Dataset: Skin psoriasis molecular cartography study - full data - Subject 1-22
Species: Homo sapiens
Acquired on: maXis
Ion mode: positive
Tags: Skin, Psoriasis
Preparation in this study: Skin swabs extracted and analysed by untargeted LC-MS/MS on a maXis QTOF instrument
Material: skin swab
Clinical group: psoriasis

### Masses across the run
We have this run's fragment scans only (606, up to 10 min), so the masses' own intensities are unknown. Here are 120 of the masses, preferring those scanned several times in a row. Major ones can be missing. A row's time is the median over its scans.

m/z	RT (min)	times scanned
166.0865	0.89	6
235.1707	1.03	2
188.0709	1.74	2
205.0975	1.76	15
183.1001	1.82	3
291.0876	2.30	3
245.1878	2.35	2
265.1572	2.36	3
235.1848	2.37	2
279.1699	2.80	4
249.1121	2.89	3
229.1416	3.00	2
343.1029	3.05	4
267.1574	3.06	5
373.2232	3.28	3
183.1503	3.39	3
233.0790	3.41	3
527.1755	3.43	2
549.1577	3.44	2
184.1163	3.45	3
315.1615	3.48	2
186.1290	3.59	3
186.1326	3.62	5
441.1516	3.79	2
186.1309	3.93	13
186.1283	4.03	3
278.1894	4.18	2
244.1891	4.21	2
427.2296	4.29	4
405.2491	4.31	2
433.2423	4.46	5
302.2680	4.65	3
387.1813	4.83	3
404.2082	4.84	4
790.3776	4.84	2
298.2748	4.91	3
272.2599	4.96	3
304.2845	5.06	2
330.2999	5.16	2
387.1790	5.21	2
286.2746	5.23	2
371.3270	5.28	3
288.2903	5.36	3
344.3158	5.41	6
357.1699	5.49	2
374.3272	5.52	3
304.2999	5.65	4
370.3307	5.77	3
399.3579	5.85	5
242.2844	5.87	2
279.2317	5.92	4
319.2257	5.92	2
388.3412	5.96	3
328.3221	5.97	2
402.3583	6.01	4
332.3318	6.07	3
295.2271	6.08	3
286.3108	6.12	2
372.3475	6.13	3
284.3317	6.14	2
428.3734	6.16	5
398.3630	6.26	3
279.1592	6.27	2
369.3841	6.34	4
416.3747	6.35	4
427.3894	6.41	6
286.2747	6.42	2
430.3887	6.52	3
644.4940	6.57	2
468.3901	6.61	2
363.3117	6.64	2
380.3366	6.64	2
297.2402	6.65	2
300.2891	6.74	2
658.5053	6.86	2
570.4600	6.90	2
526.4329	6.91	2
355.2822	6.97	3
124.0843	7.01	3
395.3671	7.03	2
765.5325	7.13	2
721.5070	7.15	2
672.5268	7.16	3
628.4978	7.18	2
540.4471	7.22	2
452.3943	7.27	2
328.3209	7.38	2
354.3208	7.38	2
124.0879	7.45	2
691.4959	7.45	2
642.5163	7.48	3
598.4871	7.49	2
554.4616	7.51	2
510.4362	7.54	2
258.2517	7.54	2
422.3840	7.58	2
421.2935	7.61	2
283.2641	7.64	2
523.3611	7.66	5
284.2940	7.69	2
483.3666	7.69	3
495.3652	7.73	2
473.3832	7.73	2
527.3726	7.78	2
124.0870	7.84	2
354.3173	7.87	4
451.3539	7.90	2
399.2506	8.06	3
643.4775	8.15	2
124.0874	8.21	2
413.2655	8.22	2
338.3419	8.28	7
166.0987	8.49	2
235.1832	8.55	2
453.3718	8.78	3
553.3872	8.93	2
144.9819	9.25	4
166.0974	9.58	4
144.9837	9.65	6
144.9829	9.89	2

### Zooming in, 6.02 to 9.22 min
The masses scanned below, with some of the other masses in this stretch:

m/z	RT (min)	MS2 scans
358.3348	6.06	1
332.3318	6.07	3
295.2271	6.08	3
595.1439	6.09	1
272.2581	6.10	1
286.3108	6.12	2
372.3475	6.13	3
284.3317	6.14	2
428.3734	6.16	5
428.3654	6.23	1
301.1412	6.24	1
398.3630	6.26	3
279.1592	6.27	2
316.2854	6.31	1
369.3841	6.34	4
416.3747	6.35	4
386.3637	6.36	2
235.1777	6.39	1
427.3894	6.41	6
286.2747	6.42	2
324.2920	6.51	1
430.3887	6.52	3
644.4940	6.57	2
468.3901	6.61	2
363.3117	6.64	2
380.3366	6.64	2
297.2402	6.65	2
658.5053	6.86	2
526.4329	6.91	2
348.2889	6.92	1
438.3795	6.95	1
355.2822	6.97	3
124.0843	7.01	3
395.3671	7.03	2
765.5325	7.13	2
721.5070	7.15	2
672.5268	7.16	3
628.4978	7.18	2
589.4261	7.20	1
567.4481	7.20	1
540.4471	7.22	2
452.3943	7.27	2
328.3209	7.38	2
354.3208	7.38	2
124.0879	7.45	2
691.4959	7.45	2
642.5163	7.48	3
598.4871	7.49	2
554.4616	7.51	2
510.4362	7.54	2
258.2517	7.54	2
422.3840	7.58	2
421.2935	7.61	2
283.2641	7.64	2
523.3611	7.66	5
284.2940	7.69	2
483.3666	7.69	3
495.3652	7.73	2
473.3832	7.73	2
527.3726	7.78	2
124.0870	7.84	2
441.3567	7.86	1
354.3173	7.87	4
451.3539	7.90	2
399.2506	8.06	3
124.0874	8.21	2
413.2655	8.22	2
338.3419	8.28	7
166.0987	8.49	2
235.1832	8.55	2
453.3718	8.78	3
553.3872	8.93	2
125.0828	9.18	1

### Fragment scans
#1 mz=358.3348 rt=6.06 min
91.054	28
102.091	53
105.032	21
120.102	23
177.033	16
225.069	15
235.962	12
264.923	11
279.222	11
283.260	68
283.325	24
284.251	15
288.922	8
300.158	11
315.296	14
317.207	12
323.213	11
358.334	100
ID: By mass alone: 120.102 C5H14NO2+, 91.054 C7H7+. Commonly read as 91.054 (benzyl or tropylium), though other structures fit.

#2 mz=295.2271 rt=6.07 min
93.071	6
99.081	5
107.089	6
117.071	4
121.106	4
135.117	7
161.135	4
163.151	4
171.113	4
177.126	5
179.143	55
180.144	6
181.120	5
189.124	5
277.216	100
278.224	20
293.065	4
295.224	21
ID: Likely formula C18H30O3 ([M+H]+, ion C18H31O3+).
Assigned peaks:
  295.224 = C18H31O3+ (precursor)
  278.224 = C18H30O2+•
  277.216 = C18H29O2+ (loss of H2O)
  179.143 = C12H19O+ (loss of C6H12O2)
  177.126 = C12H17O+ (loss of C6H14O2)
  135.117 = C10H15+ (loss of C8H16O3)
  99.081 = C6H11O+ (loss of C12H20O2)

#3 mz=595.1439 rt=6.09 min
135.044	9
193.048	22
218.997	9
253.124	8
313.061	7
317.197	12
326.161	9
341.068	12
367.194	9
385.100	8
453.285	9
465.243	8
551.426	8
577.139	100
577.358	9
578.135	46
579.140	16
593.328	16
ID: Ion formula probably C30H27O13+.

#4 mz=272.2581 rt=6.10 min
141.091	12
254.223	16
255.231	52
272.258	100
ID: Composition C16H34NO2+; not identified further.
Assigned peaks:
  272.258 = C16H34NO2+ (precursor)
  255.231 = C16H31O2+ (loss of NH3)
  141.091 = C8H13O2+

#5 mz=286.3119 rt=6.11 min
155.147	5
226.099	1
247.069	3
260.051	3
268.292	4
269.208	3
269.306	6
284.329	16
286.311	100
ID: Composition C18H40NO+; not identified further. This scan alone may not settle the call.

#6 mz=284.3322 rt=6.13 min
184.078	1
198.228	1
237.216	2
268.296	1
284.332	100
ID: Ion formula probably C19H42N+.

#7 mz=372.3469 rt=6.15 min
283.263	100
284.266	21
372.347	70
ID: Tentatively 2-hexadecanoyloxyethyl-(2-hydroxyethyl)-dimethylazanium, CCCCCCCCCCCCCCCC(=O)OCC[N+](C)(C)CCO or a related isomer (C22H46NO3, [M]+). Class: Organonitrogen compounds.
Assigned peaks:
  372.347 = C22H46NO3+ (precursor)
  283.263 = C18H35O2+ (loss of C4H11NO)

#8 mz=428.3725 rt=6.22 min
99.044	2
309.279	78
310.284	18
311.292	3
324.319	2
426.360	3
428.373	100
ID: Tentatively CCCCCCCCC=CCCCCCCCC(=O)OCC[N+](C)(CCO)CCO or a related isomer (C25H50NO4, [M]+).
Assigned peaks:
  428.373 = C25H50NO4+ (precursor)
  311.292 = C20H39O2+ (loss of C5H11NO2)
  309.279 = C20H37O2+ (loss of C5H13NO2)

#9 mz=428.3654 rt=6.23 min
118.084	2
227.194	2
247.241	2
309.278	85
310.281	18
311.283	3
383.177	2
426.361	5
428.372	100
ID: Formula candidates: C25H51NO2P+ 0.09.

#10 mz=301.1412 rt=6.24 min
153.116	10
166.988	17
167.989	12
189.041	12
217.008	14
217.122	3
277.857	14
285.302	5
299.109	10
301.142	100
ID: Ion formula probably C16H22NaO4+. This scan alone may not settle the call.

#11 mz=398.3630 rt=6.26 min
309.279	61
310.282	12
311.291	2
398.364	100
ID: Composition C24H48NO3+; not identified further. Class: Fatty Acyls.
Candidates for C24H48NO3 [M]+, with the chance of each:
  CCCCCCCCC=CCCCCCCCC(=O)OCC[N+](C)(C)CCO 0.23
  not listed 0.77
Assigned peaks:
  398.364 = C24H48NO3+ (precursor)
  309.279 = C20H37O2+ (loss of C4H11NO)

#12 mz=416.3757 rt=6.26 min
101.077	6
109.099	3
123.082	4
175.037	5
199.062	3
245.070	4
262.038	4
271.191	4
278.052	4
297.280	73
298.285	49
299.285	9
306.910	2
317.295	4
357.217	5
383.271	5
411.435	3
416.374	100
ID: Ion formula probably C24H50NO4+. This scan alone may not settle the call.
Assigned peaks:
  416.374 = C24H50NO4+ (precursor)
  297.280 = C19H37O2+ (loss of C5H13NO2)

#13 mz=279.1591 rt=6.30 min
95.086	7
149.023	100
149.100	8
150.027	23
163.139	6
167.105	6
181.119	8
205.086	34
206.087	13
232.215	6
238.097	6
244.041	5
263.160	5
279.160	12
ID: Likely formula C16H22O4 ([M+H]+, ion C16H23O4+). Class: Benzene and substituted derivatives. This scan alone may not settle the call.
Candidates for C16H22O4 [M+H]+, with the chance of each:
  Dibutyl phthalate, CCCCOC(=O)c1ccccc1C(=O)OCCCC 0.23
  Diisobutyl phthalate, CC(C)COC(=O)c1ccccc1C(=O)OCC(C)C 0.04
  Butyl isobutyl phthalate, CCCCOC(=O)c1ccccc1C(=O)OCC(C)C 0.04
  Octyl hydrogen phthalate, CCCCCCCCOC(=O)c1ccccc1C(=O)O 0.04
  not listed 0.65
Assigned peaks:
  279.160 = C16H23O4+ (precursor)
  205.086 = C12H13O3+ (loss of C4H10O)
  149.023 = C8H5O3+ (loss of C8H18O)
  95.086 = C7H11+ (loss of C9H12O4)

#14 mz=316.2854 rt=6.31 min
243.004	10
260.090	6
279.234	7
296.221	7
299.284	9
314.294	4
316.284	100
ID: Ion formula probably C18H38NO3+. This scan alone may not settle the call.

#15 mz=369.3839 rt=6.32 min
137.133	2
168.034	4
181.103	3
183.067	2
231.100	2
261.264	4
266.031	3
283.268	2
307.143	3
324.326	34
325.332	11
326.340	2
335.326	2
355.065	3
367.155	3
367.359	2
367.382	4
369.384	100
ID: Likely formula C23H48N2O ([M+H]+, ion C23H49N2O+).
Candidates for C23H48N2O [M+H]+, with the chance of each:
  Stearamidopropyl dimethylamine, CCCCCCCCCCCCCCCCCC(=O)NCCCN(C)C 0.36
  N-[3-(dimethylamino)propyl]-16-methylheptadecanamide, CC(C)CCCCCCCCCCCCCCC(=O)NCCCN(C)C 0.14
  not listed 0.50
Assigned peaks:
  369.384 = C23H49N2O+ (precursor)
  326.340 = C21H44NO+ (loss of C2H5N)
  324.326 = C21H42NO+ (loss of C2H7N)
  137.133 = C10H17+

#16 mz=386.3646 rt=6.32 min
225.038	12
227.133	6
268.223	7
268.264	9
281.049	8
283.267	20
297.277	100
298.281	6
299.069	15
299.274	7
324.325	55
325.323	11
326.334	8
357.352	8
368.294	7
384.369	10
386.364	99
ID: Ion formula probably C23H48NO3+. This scan alone may not settle the call.
Assigned peaks:
  386.364 = C23H48NO3+ (precursor)
  324.325 = C21H42NO+ (loss of C2H6O2)
  297.277 = C19H37O2+ (loss of C4H11NO)
  268.264 = C17H34NO+ (loss of C6H14O2)

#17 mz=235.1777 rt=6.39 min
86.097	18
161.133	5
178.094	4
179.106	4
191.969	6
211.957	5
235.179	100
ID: By mass alone: 86.097 C5H12N+. Commonly read as 86.097 (leucine or isoleucine immonium), though other structures fit.

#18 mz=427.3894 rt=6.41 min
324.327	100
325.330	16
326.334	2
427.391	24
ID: Tentatively carboxymethyl-dimethyl-[3-(octadecanoylamino)propyl]azanium, CCCCCCCCCCCCCCCCCC(=O)NCCC[N+](C)(C)CC(=O)[O-] or a related isomer (C25H50N2O3, [M+H]+).
Assigned peaks:
  427.391 = C25H51N2O3+ (precursor)
  324.327 = C21H42NO+ (loss of C4H9NO2)

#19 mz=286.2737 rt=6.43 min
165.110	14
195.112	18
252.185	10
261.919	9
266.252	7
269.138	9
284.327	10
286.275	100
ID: Ion formula probably C17H36NO2+.

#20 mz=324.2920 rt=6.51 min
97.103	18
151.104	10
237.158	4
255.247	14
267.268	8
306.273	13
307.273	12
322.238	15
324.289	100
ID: Ion formula probably C20H38NO2+. This scan alone may not settle the call.

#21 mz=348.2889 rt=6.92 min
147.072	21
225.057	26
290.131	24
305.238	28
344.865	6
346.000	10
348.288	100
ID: Ion formula probably C20H39NNaO2+. This ion alone may not settle the call.

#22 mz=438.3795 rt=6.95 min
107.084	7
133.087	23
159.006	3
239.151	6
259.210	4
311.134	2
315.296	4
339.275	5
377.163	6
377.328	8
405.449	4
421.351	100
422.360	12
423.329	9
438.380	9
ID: Likely formula C23H48O6 ([M+NH4]+, ion C23H52NO6+). Class: Organooxygen compounds.
Assigned peaks:
  438.380 = C23H52NO6+ (precursor)
  421.351 = C23H49O6+ (loss of NH3)
  377.328 = C21H45O5+ (loss of C2H7NO)

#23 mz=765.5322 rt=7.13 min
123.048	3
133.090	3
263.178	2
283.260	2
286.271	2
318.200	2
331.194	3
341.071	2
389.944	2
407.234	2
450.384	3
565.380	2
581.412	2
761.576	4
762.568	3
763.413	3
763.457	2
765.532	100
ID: Ion formula probably C38H78NaO13+. This ion alone may not settle the call.

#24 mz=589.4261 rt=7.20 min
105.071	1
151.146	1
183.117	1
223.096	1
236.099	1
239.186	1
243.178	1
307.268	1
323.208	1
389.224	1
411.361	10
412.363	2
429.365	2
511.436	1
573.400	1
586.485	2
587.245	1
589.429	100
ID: Tentatively CCCCCCCCCCCCCCOCCOCCOCCOCCOCCOCCOCCOCCO or a related isomer (C30H62O9, [M+Na]+). This ion alone may not settle the call.
Assigned peaks:
  589.429 = C30H62NaO9+ (precursor)
  573.400 = C29H58NaO9+ (loss of CH4)
  511.436 = C29H60NaO5+ (loss of CH2O4)
  323.208 = C15H31O7+
  223.096 = C12H15O4+
  183.117 = C14H15+
  105.071 = C8H9+

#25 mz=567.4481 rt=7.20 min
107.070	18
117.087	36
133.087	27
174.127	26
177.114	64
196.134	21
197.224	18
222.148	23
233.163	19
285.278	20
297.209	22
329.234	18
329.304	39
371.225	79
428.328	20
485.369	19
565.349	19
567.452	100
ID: Elutes with scan 24, and together they fit one molecule, C30H62O9, as [M+Na]+ there and [M+H]+ here. Without that clue: By mass alone: 133.087 C6H13O3+, 107.070 C4H11O3+. Commonly read as 133.087 (polyethylene glycol unit), though other structures fit.

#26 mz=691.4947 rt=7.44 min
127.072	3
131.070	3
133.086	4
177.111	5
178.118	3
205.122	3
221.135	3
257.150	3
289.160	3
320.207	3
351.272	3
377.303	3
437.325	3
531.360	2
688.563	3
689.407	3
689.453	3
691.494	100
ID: Ion formula probably C35H72NaO11+. This ion alone may not settle the call.
Assigned peaks:
  691.494 = C35H72NaO11+ (precursor)
  351.272 = C18H39O6+
  205.122 = C13H17O2+
  177.111 = C8H17O4+
  133.086 = C6H13O3+
  131.070 = C6H11O3+
  127.072 = C5H12NaO2+

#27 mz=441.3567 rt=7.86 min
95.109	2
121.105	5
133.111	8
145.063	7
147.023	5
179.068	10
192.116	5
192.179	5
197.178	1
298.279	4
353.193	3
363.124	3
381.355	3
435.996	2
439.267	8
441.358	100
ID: Composition C24H50NaO5+; not identified further. This ion alone may not settle the call.

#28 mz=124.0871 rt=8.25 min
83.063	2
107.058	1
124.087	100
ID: Ion formula probably C6H10N3+. This scan alone may not settle the call.

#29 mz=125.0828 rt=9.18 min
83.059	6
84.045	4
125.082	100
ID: Ion formula probably C5H9N4+. This scan alone may not settle the call.

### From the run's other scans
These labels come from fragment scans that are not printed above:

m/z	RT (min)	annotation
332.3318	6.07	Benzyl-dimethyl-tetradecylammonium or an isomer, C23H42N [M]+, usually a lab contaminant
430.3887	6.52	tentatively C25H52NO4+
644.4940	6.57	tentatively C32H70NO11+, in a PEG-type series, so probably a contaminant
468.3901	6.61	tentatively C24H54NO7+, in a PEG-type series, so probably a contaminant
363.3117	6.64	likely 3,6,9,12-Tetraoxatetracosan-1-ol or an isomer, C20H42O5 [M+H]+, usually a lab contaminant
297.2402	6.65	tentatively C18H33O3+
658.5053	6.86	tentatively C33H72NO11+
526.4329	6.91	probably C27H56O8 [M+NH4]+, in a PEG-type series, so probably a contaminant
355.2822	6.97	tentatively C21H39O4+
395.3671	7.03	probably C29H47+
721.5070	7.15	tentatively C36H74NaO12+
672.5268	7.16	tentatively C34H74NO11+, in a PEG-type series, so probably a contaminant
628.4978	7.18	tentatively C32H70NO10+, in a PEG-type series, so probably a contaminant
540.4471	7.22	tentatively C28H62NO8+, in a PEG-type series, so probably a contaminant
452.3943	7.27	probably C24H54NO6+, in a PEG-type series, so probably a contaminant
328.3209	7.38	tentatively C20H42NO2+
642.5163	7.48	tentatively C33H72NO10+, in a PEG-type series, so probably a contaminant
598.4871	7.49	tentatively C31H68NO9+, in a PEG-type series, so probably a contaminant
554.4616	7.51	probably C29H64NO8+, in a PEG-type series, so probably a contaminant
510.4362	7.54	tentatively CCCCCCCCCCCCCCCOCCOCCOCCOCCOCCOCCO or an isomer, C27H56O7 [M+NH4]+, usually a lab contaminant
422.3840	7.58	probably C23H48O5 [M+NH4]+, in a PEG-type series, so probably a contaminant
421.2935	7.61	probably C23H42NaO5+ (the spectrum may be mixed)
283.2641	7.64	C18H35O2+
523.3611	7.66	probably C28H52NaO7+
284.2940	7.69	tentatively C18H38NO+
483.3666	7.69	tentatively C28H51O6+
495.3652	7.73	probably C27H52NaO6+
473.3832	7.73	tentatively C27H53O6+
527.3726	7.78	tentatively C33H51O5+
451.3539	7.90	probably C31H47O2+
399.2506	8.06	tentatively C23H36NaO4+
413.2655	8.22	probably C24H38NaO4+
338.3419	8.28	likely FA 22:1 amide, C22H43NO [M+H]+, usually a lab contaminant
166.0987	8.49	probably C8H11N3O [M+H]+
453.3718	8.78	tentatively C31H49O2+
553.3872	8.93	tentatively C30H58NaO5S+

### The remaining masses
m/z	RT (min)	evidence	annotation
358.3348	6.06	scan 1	no label
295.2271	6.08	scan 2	probably C18H30O3 [M+H]+
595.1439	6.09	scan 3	tentatively C30H27O13+
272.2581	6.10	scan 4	C16H34NO2+
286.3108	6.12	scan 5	probably C18H40NO+
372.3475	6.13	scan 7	tentatively 2-hexadecanoyloxyethyl-(2-hydroxyethyl)-dimethylazanium or an isomer, C22H46NO3 [M]+
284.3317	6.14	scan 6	tentatively C19H42N+
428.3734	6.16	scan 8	tentatively CCCCCCCCC=CCCCCCCCC(=O)OCC[N+](C)(CCO)CCO or an isomer, C25H50NO4 [M]+, usually a lab contaminant
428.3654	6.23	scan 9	no label
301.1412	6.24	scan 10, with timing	probably [M+Na]+ of the molecule that gives 279.1592 (C16H22O4)
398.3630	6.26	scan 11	C24H48NO3+
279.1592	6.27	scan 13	probably C16H22O4 [M+H]+
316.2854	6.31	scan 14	tentatively C18H38NO3+
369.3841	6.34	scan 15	probably C23H48N2O [M+H]+
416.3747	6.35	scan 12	tentatively C24H50NO4+
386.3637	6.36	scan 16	tentatively C23H48NO3+
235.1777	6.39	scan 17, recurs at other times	no label (perhaps background, or a peak's tail)
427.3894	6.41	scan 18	tentatively carboxymethyl-dimethyl-[3-(octadecanoylamino)propyl]azanium or an isomer, C25H50N2O3 [M+H]+, usually a lab contaminant
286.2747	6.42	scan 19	tentatively C17H36NO2+
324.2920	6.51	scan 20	tentatively C20H38NO2+
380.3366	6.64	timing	probably [M+NH4]+ of the molecule that gives 363.3117 (likely 3,6,9,12-Tetraoxatetracosan-1-ol or an isomer), usually a lab contaminant
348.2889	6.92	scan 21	tentatively C20H39NNaO2+
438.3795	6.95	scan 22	probably C23H48O6 [M+NH4]+, in a PEG-type series, so probably a contaminant
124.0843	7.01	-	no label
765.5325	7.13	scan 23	tentatively C38H78NaO13+
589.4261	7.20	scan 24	tentatively CCCCCCCCCCCCCCOCCOCCOCCOCCOCCOCCOCCOCCO or an isomer, C30H62O9 [M+Na]+, usually a lab contaminant
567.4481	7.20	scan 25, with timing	probably [M+H]+ of the molecule that gives 589.4261 (tentatively CCCCCCCCCCCCCCOCCOCCOCCOCCOCCOCCOCCOCCO or an isomer), usually a lab contaminant
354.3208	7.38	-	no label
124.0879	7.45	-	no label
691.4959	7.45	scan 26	tentatively C35H72NaO11+
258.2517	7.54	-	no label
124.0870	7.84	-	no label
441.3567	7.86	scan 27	probably C24H50NaO5+
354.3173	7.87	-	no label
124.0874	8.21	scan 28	tentatively C6H10N3+
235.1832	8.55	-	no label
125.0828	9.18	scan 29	tentatively C5H9N4+

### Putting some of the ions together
- At 6.27 min, 2 masses probably come from one molecule, C16H22O4: 279.1592 [M+H]+ and 301.1412 [M+Na]+.
- At 6.64 min, 2 masses probably come from one molecule, likely 3,6,9,12-Tetraoxatetracosan-1-ol or an isomer (C20H42O5), usually a lab contaminant: 363.3117 [M+H]+ and 380.3366 [M+NH4]+.
- At 7.20 min, 2 masses probably come from one molecule, tentatively CCCCCCCCCCCCCCOCCOCCOCCOCCOCCOCCOCCOCCO or an isomer (C30H62O9), usually a lab contaminant: 589.4261 [M+Na]+ and 567.4481 [M+H]+.